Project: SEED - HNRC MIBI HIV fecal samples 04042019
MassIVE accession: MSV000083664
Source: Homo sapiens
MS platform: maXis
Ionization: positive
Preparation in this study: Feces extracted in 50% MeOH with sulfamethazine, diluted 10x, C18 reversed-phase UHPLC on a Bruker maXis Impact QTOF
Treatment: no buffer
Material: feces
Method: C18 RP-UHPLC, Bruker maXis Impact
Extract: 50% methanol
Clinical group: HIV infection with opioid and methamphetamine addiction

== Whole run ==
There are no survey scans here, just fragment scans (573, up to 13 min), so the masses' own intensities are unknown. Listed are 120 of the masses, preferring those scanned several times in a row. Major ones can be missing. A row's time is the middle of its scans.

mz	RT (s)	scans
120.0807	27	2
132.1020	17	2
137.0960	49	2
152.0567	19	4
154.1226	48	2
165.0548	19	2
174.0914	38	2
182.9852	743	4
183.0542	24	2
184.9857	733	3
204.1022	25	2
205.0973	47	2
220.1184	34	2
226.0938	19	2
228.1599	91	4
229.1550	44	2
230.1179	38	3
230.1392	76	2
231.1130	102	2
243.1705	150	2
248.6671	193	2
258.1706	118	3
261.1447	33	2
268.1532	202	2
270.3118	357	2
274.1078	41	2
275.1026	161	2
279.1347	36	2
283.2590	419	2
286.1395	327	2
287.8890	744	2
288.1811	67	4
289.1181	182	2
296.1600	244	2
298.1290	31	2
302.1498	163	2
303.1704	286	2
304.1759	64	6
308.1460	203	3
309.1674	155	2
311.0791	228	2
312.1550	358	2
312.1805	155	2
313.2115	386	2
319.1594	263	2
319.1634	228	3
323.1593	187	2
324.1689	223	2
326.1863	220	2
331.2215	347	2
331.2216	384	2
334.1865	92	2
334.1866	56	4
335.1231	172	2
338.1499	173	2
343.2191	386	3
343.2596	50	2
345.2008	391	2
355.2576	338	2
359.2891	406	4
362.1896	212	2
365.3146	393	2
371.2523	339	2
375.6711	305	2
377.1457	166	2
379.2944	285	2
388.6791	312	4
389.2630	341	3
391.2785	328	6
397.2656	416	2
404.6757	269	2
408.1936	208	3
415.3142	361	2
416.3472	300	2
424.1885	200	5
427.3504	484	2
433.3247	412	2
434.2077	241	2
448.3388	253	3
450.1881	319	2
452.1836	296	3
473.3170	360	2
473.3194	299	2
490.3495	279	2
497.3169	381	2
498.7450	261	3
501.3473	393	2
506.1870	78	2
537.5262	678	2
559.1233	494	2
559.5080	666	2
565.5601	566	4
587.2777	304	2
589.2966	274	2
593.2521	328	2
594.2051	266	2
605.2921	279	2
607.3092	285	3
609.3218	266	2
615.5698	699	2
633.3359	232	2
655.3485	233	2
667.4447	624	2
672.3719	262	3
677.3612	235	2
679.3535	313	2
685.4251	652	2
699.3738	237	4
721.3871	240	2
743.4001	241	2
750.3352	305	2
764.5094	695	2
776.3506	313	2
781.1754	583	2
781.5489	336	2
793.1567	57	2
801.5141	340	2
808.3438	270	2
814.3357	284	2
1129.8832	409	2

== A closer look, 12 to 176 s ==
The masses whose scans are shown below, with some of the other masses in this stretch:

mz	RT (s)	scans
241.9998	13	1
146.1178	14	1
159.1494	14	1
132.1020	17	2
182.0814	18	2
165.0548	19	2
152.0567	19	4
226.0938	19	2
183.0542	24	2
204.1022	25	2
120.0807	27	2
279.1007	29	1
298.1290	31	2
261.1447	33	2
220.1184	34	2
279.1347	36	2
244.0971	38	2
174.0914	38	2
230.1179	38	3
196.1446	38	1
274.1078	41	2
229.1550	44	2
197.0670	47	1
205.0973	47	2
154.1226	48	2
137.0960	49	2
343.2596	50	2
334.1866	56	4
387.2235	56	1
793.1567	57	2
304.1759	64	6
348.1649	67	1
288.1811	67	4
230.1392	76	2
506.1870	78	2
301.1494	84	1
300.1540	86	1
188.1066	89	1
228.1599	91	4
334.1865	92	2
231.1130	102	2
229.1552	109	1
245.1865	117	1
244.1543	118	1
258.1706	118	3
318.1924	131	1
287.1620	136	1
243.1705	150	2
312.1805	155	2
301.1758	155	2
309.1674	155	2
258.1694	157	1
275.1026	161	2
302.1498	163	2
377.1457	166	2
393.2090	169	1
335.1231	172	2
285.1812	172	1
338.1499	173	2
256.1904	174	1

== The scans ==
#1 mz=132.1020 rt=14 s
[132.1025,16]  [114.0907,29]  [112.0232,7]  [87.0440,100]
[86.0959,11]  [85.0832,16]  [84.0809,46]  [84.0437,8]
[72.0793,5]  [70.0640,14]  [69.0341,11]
Composition C6H14NO2+; not identified further.
Peak formulas, by exact mass:
- 69.0341 C4H5O+
- 70.0640 C4H8N+ (loss of C2H6O2)
- 72.0793 C4H10N+ (loss of C2H4O2)
- 84.0437 C4H6NO+
- 84.0809 C5H10N+ (loss of CH4O2)
- 86.0959 C5H12N+ (loss of CH2O2)
- 87.0440 C4H7O2+ (loss of C2H7N)
- 114.0907 C6H12NO+ (loss of H2O)
- 132.1025 C6H14NO2+ (precursor)

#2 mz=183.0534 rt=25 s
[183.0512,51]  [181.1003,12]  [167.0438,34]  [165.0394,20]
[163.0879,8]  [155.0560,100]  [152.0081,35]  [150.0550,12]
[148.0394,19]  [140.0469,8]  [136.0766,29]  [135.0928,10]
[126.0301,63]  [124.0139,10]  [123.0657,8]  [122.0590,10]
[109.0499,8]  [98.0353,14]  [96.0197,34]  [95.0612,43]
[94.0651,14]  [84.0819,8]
Tentatively 1-methyluric acid, Cn1c(=O)[nH]c2[nH]c(=O)[nH]c2c1=O or a related isomer (C6H6N4O3, [M+H]+).
Peak formulas, by exact mass:
- 95.0612 C5H7N2+ (loss of CN2O3)
- 96.0197 C3H2N3O+ (loss of C3H5NO2)
- 98.0353 C3H4N3O+ (loss of C3H3NO2)
- 109.0499 C4H5N4+ (loss of C2H2O3)
- 124.0139 C4H2N3O2+ (loss of C2H5NO)
- 126.0301 C4H4N3O2+ (loss of C2H3NO)
- 155.0560 C5H7N4O2+ (loss of CO)
- 165.0394 C6H5N4O2+ (loss of H2O)
- 183.0512 C6H7N4O3+ (precursor)
Structure candidates for C6H6N4O3 [M+H]+, most likely first:
- 1-methyluric acid, Cn1c(=O)[nH]c2[nH]c(=O)[nH]c2c1=O, p=0.23
- 2-methoxy-7,9-dihydro-1H-purine-6,8-dione, COc1nc2[nH]c(=O)[nH]c2c(=O)[nH]1, p=0.05
- something else, p=0.72

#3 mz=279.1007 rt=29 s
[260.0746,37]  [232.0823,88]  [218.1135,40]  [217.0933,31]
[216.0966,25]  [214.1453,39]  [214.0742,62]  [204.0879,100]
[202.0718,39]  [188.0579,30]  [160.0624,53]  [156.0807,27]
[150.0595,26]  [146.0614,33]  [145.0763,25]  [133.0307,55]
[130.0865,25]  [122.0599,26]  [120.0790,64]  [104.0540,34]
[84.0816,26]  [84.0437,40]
Neutral losses: C5H7NO3 to 150.0595. Fragments with one fitting formula: 156.0807 C11H10N+, 84.0816 C5H10N+. Possible markers: 84.0816 (lysine or pipecolate immonium).

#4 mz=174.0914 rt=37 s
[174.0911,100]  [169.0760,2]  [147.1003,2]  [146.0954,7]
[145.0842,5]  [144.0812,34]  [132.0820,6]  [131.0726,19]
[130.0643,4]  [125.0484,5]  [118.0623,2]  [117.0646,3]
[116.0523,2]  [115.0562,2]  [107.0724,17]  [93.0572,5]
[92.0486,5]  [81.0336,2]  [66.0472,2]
Composition C11H12NO+; not identified further.
Peak formulas, by exact mass:
- 81.0336 C5H5O+ (loss of C6H7N)
- 92.0486 C6H6N+ (loss of C5H6O)
- 130.0643 C9H8N+ (loss of C2H4O)
- 132.0820 C9H10N+ (loss of C2H2O)
- 144.0812 C10H10N+ (loss of CH2O)
- 146.0954 C10H12N+ (loss of CO)
- 174.0911 C11H12NO+ (precursor)
Structure candidates, most likely first:
- C[n+]1cccc(Cc2ccco2)c1 as [M]+ (in silico), p=0.06
- 5-(furan-2-ylmethyl)-2-methylpyridine, Cc1ccc(Cc2ccco2)cn1 as [M+H]+, p=0.04
- something else, p=0.90

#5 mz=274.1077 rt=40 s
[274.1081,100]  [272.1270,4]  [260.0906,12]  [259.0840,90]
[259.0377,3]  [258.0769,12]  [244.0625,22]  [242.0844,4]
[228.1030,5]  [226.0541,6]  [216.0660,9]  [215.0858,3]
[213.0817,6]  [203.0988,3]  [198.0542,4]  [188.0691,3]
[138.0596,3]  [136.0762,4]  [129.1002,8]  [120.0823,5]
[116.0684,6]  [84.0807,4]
Ion C15H16NO4+, likely [M+H]+ of C15H15NO4; structure open.
Peak formulas, by exact mass:
- 84.0807 C5H10N+ (loss of C10H6O4)
- 136.0762 C8H10NO+ (loss of C7H6O3)
- 216.0660 C12H10NO3+ (loss of C3H6O)
- 228.1030 C14H14NO2+ (loss of CH2O2)
- 244.0625 C13H10NO4+ (loss of C2H6)
- 258.0769 C14H12NO4+ (loss of CH4)
- 260.0906 C14H14NO4+ (loss of CH2)
- 274.1081 C15H16NO4+ (precursor)

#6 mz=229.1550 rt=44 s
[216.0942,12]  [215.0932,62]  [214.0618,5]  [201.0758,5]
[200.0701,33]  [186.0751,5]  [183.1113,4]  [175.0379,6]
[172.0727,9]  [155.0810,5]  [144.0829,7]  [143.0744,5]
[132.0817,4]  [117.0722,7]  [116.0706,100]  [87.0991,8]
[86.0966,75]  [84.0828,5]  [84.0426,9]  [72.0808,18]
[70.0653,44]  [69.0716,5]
Ion C11H21N2O3+, likely [M+H]+ of C11H20N2O3; structure open. Likely class: Carboxylic acids and derivatives.
Peak formulas, by exact mass:
- 70.0653 C4H8N+ (loss of C7H13NO3)
- 72.0808 C4H10N+ (loss of C7H11NO3)
- 86.0966 C5H12N+ (loss of C6H9NO3)
- 116.0706 C5H10NO2+ (loss of C6H11NO)
- 132.0817 C9H10N+
- 155.0810 C7H11N2O2+ (loss of C4H10O)
- 183.1113 C9H15N2O2+ (loss of C2H6O)
Structure candidates for C11H20N2O3 [M+H]+, most likely first:
- Leucylproline, CC(C)CC(N)C(=O)N1CCCC1C(=O)O, p=0.16
- H-Ile-Pro-OH, CCC(C)C(N)C(=O)N1CCCC1C(=O)O, p=0.11
- something else, p=0.73

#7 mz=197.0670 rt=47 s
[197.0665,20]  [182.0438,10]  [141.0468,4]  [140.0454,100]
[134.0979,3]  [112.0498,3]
C7H8N4O3, seen as [M+H]+. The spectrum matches 1,7-dimethyluric acid, Cn1c(=O)[nH]c2[nH]c(=O)n(C)c2c1=O (MSI level 2).
Peak formulas, by exact mass:
- 112.0498 C4H6N3O+ (loss of C3H3NO2)
- 140.0454 C5H6N3O2+ (loss of C2H3NO)
- 197.0665 C7H9N4O3+ (precursor)

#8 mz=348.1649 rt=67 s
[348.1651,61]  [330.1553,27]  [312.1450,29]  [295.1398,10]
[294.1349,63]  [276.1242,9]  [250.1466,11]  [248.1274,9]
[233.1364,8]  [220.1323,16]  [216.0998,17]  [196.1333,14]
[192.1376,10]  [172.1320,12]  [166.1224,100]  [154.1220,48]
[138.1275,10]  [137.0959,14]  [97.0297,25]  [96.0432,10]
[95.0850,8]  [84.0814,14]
Composition C15H26NO8+; not identified further.
Peak formulas, by exact mass:
- 84.0814 C5H10N+
- 95.0850 C7H11+
- 96.0432 C5H6NO+
- 97.0297 C5H5O2+
- 137.0959 C9H13O+
- 138.1275 C9H16N+
- 154.1220 C9H16NO+ (loss of C6H10O7)
- 166.1224 C10H16NO+ (loss of C5H10O7)
- 172.1320 C9H18NO2+ (loss of C6H8O6)
- 192.1376 C12H18NO+ (loss of C3H8O7)
- 196.1333 C11H18NO2+ (loss of C4H8O6)
- 220.1323 C13H18NO2+
- 233.1364 C11H21O5+ (loss of C4H5NO3)
- 248.1274 C14H18NO3+
- 276.1242 C15H18NO4+
- 294.1349 C15H20NO5+ (loss of 3 H2O)
- 312.1450 C15H22NO6+ (loss of 2 H2O)
- 330.1553 C15H24NO7+ (loss of H2O)
- 348.1651 C15H26NO8+ (precursor)

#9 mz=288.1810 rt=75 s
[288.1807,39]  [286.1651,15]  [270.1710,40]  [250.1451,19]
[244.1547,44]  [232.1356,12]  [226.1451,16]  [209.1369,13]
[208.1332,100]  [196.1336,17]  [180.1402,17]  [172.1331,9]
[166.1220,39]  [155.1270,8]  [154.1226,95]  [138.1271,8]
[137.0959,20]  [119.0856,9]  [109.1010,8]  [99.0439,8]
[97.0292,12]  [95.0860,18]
Ion C14H26NO5+, likely [M+H]+ of C14H25NO5; structure open.
Peak formulas, by exact mass:
- 95.0860 C7H11+ (loss of C7H15NO5)
- 97.0292 C5H5O2+ (loss of C9H21NO3)
- 99.0439 C5H7O2+ (loss of C9H19NO3)
- 109.1010 C8H13+ (loss of C6H13NO5)
- 119.0856 C9H11+
- 137.0959 C9H13O+ (loss of C5H13NO4)
- 138.1271 C9H16N+ (loss of C5H10O5)
- 154.1226 C9H16NO+ (loss of C5H10O4)
- 166.1220 C10H16NO+ (loss of C4H10O4)
- 172.1331 C9H18NO2+ (loss of C5H8O3)
- 196.1336 C11H18NO2+ (loss of C3H8O3)
- 208.1332 C12H18NO2+
- 226.1451 C12H20NO3+ (loss of C2H6O2)
- 244.1547 C12H22NO4+ (loss of C2H4O)
- 270.1710 C14H24NO4+ (loss of H2O)
- 288.1807 C14H26NO5+ (precursor)

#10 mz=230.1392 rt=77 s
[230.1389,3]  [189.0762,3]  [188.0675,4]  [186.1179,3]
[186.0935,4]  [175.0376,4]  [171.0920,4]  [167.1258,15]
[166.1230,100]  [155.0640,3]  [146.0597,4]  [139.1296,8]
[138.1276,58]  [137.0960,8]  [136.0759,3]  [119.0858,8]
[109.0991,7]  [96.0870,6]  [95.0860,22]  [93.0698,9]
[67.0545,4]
Ion C11H20NO4+, likely [M+H]+ of C11H19NO4; structure open. Likely class: Carboxylic acids and derivatives.
Peak formulas, by exact mass:
- 67.0545 C5H7+ (loss of C6H13NO4)
- 93.0698 C7H9+ (loss of C4H11NO4)
- 95.0860 C7H11+ (loss of C4H9NO4)
- 119.0858 C9H11+
- 137.0960 C9H13O+ (loss of C2H7NO3)
- 138.1276 C9H16N+ (loss of C2H4O4)
- 166.1230 C10H16NO+ (loss of CH2O2 + H2O)
- 230.1389 C11H20NO4+ (precursor)
Structure candidates for C11H19NO4 [M+H]+, most likely first:
- O=C(O)CNCC1(CC(=O)O)CCCCC1 (in silico), p=0.17
- something else, p=0.83

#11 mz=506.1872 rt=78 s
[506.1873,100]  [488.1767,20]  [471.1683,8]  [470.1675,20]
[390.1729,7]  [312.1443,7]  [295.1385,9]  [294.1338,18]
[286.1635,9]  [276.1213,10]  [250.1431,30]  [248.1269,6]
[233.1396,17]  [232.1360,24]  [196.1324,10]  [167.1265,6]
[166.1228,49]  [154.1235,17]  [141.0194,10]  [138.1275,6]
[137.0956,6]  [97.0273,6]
Neutral losses: H2O to 488.1767, 2 H2O to 470.1675. Fragments with one fitting formula: 154.1235 C9H16NO+, 138.1275 C9H16N+.

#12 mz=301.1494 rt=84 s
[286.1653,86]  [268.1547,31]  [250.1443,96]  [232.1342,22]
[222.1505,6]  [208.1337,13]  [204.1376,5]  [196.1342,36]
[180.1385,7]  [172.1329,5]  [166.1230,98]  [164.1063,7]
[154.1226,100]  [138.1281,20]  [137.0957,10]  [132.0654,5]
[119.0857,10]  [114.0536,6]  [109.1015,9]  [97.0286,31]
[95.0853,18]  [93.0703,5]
Fragments with one fitting formula: 132.0654 C5H10NO3+, 119.0857 C9H11+, 109.1015 C8H13+, 95.0853 C7H11+.

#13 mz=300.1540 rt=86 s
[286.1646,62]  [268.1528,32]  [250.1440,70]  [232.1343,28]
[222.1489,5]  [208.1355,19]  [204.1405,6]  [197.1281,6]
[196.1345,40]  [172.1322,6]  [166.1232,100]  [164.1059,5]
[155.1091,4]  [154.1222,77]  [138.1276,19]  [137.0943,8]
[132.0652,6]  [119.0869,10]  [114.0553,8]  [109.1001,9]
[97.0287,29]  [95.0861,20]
Fragments with one fitting formula: 138.1276 C9H16N+, 132.0652 C5H10NO3+, 114.0553 C5H8NO2+, 95.0861 C7H11+.

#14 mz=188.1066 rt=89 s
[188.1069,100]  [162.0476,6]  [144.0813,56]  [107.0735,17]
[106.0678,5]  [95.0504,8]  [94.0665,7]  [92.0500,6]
Composition C12H14NO+; not identified further.
Peak formulas, by exact mass:
- 92.0500 C6H6N+ (loss of C6H8O)
- 94.0665 C6H8N+ (loss of C6H6O)
- 95.0504 C6H7O+ (loss of C6H7N)
- 144.0813 C10H10N+ (loss of C2H4O)
- 188.1069 C12H14NO+ (precursor)

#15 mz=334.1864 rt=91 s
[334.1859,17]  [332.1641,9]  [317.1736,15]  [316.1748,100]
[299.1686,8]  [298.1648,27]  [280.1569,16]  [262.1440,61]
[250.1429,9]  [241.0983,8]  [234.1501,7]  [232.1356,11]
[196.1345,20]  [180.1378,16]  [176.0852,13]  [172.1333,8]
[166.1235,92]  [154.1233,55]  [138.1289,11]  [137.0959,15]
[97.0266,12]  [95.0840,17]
Ion C15H28NO7+, likely [M+H]+ of C15H27NO7; structure open.
Peak formulas, by exact mass:
- 137.0959 C9H13O+ (loss of C6H15NO6)
- 138.1289 C9H16N+ (loss of C6H12O7)
- 154.1233 C9H16NO+ (loss of C6H12O6)
- 166.1235 C10H16NO+ (loss of C5H12O6)
- 172.1333 C9H18NO2+ (loss of C6H10O5)
- 180.1378 C11H18NO+ (loss of C4H10O6)
- 196.1345 C11H18NO2+ (loss of C4H10O5)
- 234.1501 C14H20NO2+
- 250.1429 C14H20NO3+
- 262.1440 C15H20NO3+
- 298.1648 C15H24NO5+ (loss of 2 H2O)
- 316.1748 C15H26NO6+ (loss of H2O)
- 334.1859 C15H28NO7+ (precursor)

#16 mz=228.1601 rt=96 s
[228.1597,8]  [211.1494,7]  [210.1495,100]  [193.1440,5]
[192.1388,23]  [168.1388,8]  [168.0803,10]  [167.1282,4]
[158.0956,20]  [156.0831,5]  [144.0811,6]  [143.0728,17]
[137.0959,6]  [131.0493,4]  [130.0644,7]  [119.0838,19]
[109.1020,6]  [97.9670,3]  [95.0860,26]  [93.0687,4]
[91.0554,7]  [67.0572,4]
Ion C12H22NO3+, likely [M+H]+ of C12H21NO3; structure open.
Peak formulas, by exact mass:
- 91.0554 C7H7+
- 93.0687 C7H9+ (loss of C5H13NO3)
- 95.0860 C7H11+ (loss of C5H11NO3)
- 109.1020 C8H13+ (loss of C4H9NO3)
- 130.0644 C9H8N+
- 137.0959 C9H13O+ (loss of C3H9NO2)
- 144.0811 C10H10N+
- 158.0956 C11H12N+
- 168.1388 C10H18NO+ (loss of C2H4O2)
- 192.1388 C12H18NO+ (loss of 2 H2O)
- 210.1495 C12H20NO2+ (loss of H2O)
- 228.1597 C12H22NO3+ (precursor)

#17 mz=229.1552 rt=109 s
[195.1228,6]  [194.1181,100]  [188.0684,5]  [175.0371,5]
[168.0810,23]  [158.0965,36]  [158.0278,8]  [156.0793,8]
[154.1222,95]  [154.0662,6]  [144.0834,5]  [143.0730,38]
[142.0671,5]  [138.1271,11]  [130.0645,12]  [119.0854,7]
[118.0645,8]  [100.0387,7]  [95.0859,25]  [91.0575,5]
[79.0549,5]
Ion C11H21N2O3+, likely [M+H]+ of C11H20N2O3; structure open. Likely class: Carboxylic acids and derivatives.
Peak formulas, by exact mass:
- 79.0549 C6H7+ (loss of C5H14N2O3)
- 95.0859 C7H11+ (loss of C4H10N2O3)
- 100.0387 C4H6NO2+ (loss of C7H15NO)
- 118.0645 C8H8N+
- 119.0854 C9H11+
- 130.0645 C9H8N+
- 138.1271 C9H16N+ (loss of C2H5NO3)
- 154.1222 C9H16NO+ (loss of C2H5NO2)
- 158.0965 C11H12N+
- 194.1181 C11H16NO2+ (loss of H2O + NH3)
Structure candidates for C11H20N2O3 [M+H]+, most likely first:
- 2-[1-[[(2-aminoacetyl)amino]methyl]cyclohexyl]acetic acid, NCC(=O)NCC1(CC(=O)O)CCCCC1, p=0.27
- something else, p=0.73

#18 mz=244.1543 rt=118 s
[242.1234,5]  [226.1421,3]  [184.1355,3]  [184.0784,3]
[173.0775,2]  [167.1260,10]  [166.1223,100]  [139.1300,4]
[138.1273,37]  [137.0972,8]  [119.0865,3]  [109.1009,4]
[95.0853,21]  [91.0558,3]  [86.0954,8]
Composition C12H22NO4+; not identified further.
Peak formulas, by exact mass:
- 86.0954 C5H12N+ (loss of C7H10O4)
- 95.0853 C7H11+ (loss of C5H11NO4)
- 109.1009 C8H13+ (loss of C4H9NO4)
- 137.0972 C9H13O+ (loss of C3H9NO3)
- 138.1273 C9H16N+ (loss of C3H6O4)
- 166.1223 C10H16NO+ (loss of C2H6O3)

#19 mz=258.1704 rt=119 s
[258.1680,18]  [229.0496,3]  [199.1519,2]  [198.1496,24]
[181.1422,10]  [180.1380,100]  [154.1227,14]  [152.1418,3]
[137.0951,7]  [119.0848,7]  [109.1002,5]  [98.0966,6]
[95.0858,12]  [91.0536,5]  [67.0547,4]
Ion C13H24NO4+, likely [M+H]+ of C13H23NO4; structure open. Likely class: Carboxylic acids and derivatives.
Peak formulas, by exact mass:
- 91.0536 C7H7+
- 95.0858 C7H11+ (loss of C6H13NO4)
- 98.0966 C6H12N+ (loss of C7H12O4)
- 109.1002 C8H13+ (loss of C5H11NO4)
- 119.0848 C9H11+
- 137.0951 C9H13O+ (loss of C4H11NO3)
- 154.1227 C9H16NO+ (loss of C4H8O3)
- 180.1380 C11H18NO+ (loss of C2H6O3)
- 198.1496 C11H20NO2+ (loss of C2H4O2)
- 258.1680 C13H24NO4+ (precursor)
Structure candidates for C13H23NO4 [M+H]+, most likely first:
- COC(=O)C(C)NCC1(CC(=O)O)CCCCC1 (in silico), p=0.19
- something else, p=0.81

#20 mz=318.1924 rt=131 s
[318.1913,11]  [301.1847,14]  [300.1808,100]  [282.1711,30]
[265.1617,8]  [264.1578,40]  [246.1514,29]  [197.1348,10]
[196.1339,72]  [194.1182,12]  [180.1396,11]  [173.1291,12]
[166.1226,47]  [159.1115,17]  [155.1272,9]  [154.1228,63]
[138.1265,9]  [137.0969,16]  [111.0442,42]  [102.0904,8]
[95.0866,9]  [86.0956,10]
Ion C15H28NO6+, likely [M+H]+ of C15H27NO6; structure open.
Peak formulas, by exact mass:
- 86.0956 C5H12N+
- 95.0866 C7H11+
- 102.0904 C5H12NO+
- 111.0442 C6H7O2+
- 137.0969 C9H13O+ (loss of C6H15NO5)
- 138.1265 C9H16N+ (loss of C6H12O6)
- 154.1228 C9H16NO+ (loss of C6H12O5)
- 166.1226 C10H16NO+ (loss of C5H12O5)
- 180.1396 C11H18NO+ (loss of C4H10O5)
- 196.1339 C11H18NO2+ (loss of C4H10O4)
- 264.1578 C15H22NO3+ (loss of 3 H2O)
- 282.1711 C15H24NO4+ (loss of 2 H2O)
- 300.1808 C15H26NO5+ (loss of H2O)
- 318.1913 C15H28NO6+ (precursor)

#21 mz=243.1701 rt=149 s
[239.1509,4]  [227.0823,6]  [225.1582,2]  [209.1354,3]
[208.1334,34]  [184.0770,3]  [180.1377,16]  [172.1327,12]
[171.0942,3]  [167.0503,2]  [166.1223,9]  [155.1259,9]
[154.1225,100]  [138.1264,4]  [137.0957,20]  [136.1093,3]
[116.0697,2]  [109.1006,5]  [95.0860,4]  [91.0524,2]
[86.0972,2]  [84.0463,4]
Composition C12H23N2O3+; not identified further. Likely class: Carboxylic acids and derivatives.
Peak formulas, by exact mass:
- 109.1006 C8H13+ (loss of C4H10N2O3)
- 137.0957 C9H13O+ (loss of C3H10N2O2)
- 154.1225 C9H16NO+ (loss of C3H7NO2)
- 166.1223 C10H16NO+ (loss of C2H7NO2)
- 172.1327 C9H18NO2+ (loss of C3H5NO)
- 180.1377 C11H18NO+ (loss of CH5NO2)
- 208.1334 C12H18NO2+ (loss of H2O + NH3)
Structure candidates, most likely first:
- CC(N)C(=O)NCC1(CC(=O)O)CCCCC1 as [M+H]+, p=0.09
- 2-[1-[(prop-2-enoylamino)methyl]cyclohexyl]acetic acid, C=CC(=O)NCC1(CC(=O)O)CCCCC1 as [M+NH4]+, p=0.06
- something else, p=0.85

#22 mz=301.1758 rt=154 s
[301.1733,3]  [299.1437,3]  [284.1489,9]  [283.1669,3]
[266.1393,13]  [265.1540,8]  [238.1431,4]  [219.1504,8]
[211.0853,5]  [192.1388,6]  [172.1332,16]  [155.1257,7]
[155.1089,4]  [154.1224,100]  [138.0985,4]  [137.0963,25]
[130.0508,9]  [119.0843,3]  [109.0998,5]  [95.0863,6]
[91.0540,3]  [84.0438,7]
Ion C14H25N2O5+, likely [M+H]+ of C14H24N2O5; structure open. Likely class: Carboxylic acids and derivatives.
Peak formulas, by exact mass:
- 84.0438 C4H6NO+
- 95.0863 C7H11+
- 109.0998 C8H13+ (loss of C6H12N2O5)
- 130.0508 C5H8NO3+ (loss of C9H17NO2)
- 137.0963 C9H13O+ (loss of C5H12N2O4)
- 154.1224 C9H16NO+ (loss of C5H9NO4)
- 172.1332 C9H18NO2+ (loss of C5H7NO3)
- 192.1388 C12H18NO+ (loss of C2H7NO4)
- 219.1504 C13H19N2O+
- 238.1431 C13H20NO3+ (loss of CH5NO2)
- 265.1540 C14H21N2O3+ (loss of 2 H2O)
- 266.1393 C14H20NO4+ (loss of H2O + NH3)
- 284.1489 C14H22NO5+ (loss of NH3)
- 301.1733 C14H25N2O5+ (precursor)
Structure candidates for C14H24N2O5 [M+H]+, most likely first:
- NC(CCC(=O)NCC1(CC(=O)O)CCCCC1)C(=O)O (in silico), p=0.22
- something else, p=0.78

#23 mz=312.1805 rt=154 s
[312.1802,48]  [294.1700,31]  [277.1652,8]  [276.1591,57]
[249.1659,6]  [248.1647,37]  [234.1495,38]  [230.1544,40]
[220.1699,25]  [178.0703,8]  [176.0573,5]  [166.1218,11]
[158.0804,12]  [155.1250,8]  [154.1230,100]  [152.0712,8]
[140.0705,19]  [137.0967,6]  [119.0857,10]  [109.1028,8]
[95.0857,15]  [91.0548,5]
Composition C16H26NO5+; not identified further.
Peak formulas, by exact mass:
- 91.0548 C7H7+
- 95.0857 C7H11+
- 119.0857 C9H11+ (loss of C7H15NO5)
- 137.0967 C9H13O+ (loss of C7H13NO4)
- 140.0705 C7H10NO2+ (loss of C9H16O3)
- 152.0712 C8H10NO2+ (loss of C8H16O3)
- 154.1230 C9H16NO+ (loss of C7H10O4)
- 158.0804 C7H12NO3+ (loss of C9H14O2)
- 166.1218 C10H16NO+ (loss of C6H10O4)
- 178.0703 C6H12NO5+ (loss of C10H14)
- 220.1699 C14H22NO+ (loss of C2H4O4)
- 230.1544 C15H20NO+
- 234.1495 C14H20NO2+ (loss of C2H6O3)
- 248.1647 C15H22NO2+ (loss of CH2O2 + H2O)
- 276.1591 C16H22NO3+ (loss of 2 H2O)
- 294.1700 C16H24NO4+ (loss of H2O)
- 312.1802 C16H26NO5+ (precursor)

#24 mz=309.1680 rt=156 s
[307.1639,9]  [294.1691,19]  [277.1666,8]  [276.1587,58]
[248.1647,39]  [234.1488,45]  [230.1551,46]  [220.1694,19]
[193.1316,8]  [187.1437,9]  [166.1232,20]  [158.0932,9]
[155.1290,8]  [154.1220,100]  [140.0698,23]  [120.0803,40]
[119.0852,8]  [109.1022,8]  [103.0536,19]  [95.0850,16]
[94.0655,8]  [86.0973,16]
Fragments with one fitting formula: 109.1022 C8H13+, 94.0655 C6H8N+, 86.0973 C5H12N+. Possible markers: 86.0973 (leucine or isoleucine immonium).

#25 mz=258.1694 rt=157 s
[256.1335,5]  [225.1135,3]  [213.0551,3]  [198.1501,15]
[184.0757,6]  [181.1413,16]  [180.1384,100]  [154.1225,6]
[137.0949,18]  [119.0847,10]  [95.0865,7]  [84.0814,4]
Ion C13H24NO4+, likely [M+H]+ of C13H23NO4; structure open. Likely class: Carboxylic acids and derivatives.
Peak formulas, by exact mass:
- 95.0865 C7H11+ (loss of C6H13NO4)
- 119.0847 C9H11+
- 137.0949 C9H13O+ (loss of C4H11NO3)
- 154.1225 C9H16NO+ (loss of C4H8O3)
- 180.1384 C11H18NO+ (loss of C2H6O3)
- 198.1501 C11H20NO2+ (loss of C2H4O2)
Structure candidates for C13H23NO4 [M+H]+, most likely first:
- COC(=O)C(C)NCC1(CC(=O)O)CCCCC1 (in silico), p=0.19
- something else, p=0.81

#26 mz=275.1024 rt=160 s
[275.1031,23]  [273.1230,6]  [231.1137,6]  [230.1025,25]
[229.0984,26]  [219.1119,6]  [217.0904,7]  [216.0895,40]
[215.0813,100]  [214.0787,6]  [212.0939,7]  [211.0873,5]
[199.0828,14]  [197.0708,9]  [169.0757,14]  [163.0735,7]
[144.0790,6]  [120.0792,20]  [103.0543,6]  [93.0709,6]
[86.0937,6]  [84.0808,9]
Ion C14H15N2O4+, likely [M+H]+ of C14H14N2O4; structure open.
Peak formulas, by exact mass:
- 84.0808 C5H10N+ (loss of C9H5NO4)
- 93.0709 C7H9+ (loss of C7H6N2O4)
- 103.0543 C8H7+ (loss of C6H8N2O4)
- 169.0757 C11H9N2+ (loss of C3H6O4)
- 197.0708 C12H9N2O+ (loss of C2H6O3)
- 211.0873 C13H11N2O+ (loss of CH2O2 + H2O)
- 215.0813 C12H11N2O2+ (loss of C2H4O2)
- 219.1119 C12H15N2O2+ (loss of C2O2)
- 229.0984 C13H13N2O2+ (loss of CH2O2)
- 231.1137 C13H15N2O2+ (loss of CO2)
- 275.1031 C14H15N2O4+ (precursor)

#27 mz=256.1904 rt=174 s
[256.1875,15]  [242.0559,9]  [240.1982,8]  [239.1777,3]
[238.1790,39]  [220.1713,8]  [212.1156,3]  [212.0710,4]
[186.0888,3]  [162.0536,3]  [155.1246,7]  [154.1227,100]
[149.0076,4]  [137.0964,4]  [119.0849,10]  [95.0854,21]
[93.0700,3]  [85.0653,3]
Ion C14H26NO3+, likely [M+H]+ of C14H25NO3; structure open.
Peak formulas, by exact mass:
- 95.0854 C7H11+ (loss of C7H15NO3)
- 119.0849 C9H11+
- 137.0964 C9H13O+ (loss of C5H13NO2)
- 154.1227 C9H16NO+ (loss of C5H10O2)
- 220.1713 C14H22NO+ (loss of 2 H2O)
- 238.1790 C14H24NO2+ (loss of H2O)

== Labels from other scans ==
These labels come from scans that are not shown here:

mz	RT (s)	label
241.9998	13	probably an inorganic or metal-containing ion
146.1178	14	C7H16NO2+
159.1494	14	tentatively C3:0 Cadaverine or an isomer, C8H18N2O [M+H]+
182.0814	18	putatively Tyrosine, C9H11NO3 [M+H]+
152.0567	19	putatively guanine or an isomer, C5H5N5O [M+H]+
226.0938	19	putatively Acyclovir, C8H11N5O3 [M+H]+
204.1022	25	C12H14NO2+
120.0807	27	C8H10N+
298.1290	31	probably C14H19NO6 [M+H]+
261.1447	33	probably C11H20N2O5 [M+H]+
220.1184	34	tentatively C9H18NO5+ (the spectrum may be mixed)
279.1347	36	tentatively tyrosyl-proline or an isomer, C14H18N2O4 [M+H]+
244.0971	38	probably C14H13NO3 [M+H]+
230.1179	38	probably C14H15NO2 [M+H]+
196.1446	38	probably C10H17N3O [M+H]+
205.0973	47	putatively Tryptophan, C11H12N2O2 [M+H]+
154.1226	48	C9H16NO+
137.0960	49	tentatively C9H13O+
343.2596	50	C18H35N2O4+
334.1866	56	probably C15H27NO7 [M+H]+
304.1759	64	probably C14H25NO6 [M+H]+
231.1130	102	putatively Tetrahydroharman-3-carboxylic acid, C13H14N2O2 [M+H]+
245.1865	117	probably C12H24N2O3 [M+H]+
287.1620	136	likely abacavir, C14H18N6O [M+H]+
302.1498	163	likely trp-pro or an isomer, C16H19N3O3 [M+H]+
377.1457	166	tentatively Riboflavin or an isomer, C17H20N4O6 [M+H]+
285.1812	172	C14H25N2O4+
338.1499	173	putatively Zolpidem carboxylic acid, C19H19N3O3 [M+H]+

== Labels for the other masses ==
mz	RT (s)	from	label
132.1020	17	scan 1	C6H14NO2+
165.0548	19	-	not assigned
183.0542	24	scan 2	tentatively 1-methyluric acid or an isomer, C6H6N4O3 [M+H]+
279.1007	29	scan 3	not assigned
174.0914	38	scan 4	C11H12NO+
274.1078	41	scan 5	probably C15H15NO4 [M+H]+
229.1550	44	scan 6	probably C11H20N2O3 [M+H]+
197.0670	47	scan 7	putatively 1,7-dimethyluric acid, C7H8N4O3 [M+H]+
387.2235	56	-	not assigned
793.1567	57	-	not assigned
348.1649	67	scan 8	C15H26NO8+
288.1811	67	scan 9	probably C14H25NO5 [M+H]+
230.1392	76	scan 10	probably C11H19NO4 [M+H]+
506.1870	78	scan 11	not assigned
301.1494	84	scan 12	not assigned
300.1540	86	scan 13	not assigned
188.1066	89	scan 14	C12H14NO+
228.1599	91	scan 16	probably C12H21NO3 [M+H]+
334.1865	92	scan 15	probably C15H27NO7 [M+H]+
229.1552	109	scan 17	probably C11H20N2O3 [M+H]+
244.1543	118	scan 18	C12H22NO4+
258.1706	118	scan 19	probably C13H23NO4 [M+H]+
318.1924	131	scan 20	probably C15H27NO6 [M+H]+
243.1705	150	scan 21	C12H23N2O3+
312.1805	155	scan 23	C16H26NO5+
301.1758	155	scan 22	probably C14H24N2O5 [M+H]+
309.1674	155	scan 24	not assigned
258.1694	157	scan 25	probably C13H23NO4 [M+H]+
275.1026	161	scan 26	probably C14H14N2O4 [M+H]+
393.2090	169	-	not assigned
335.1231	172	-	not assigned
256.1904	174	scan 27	probably C14H25NO3 [M+H]+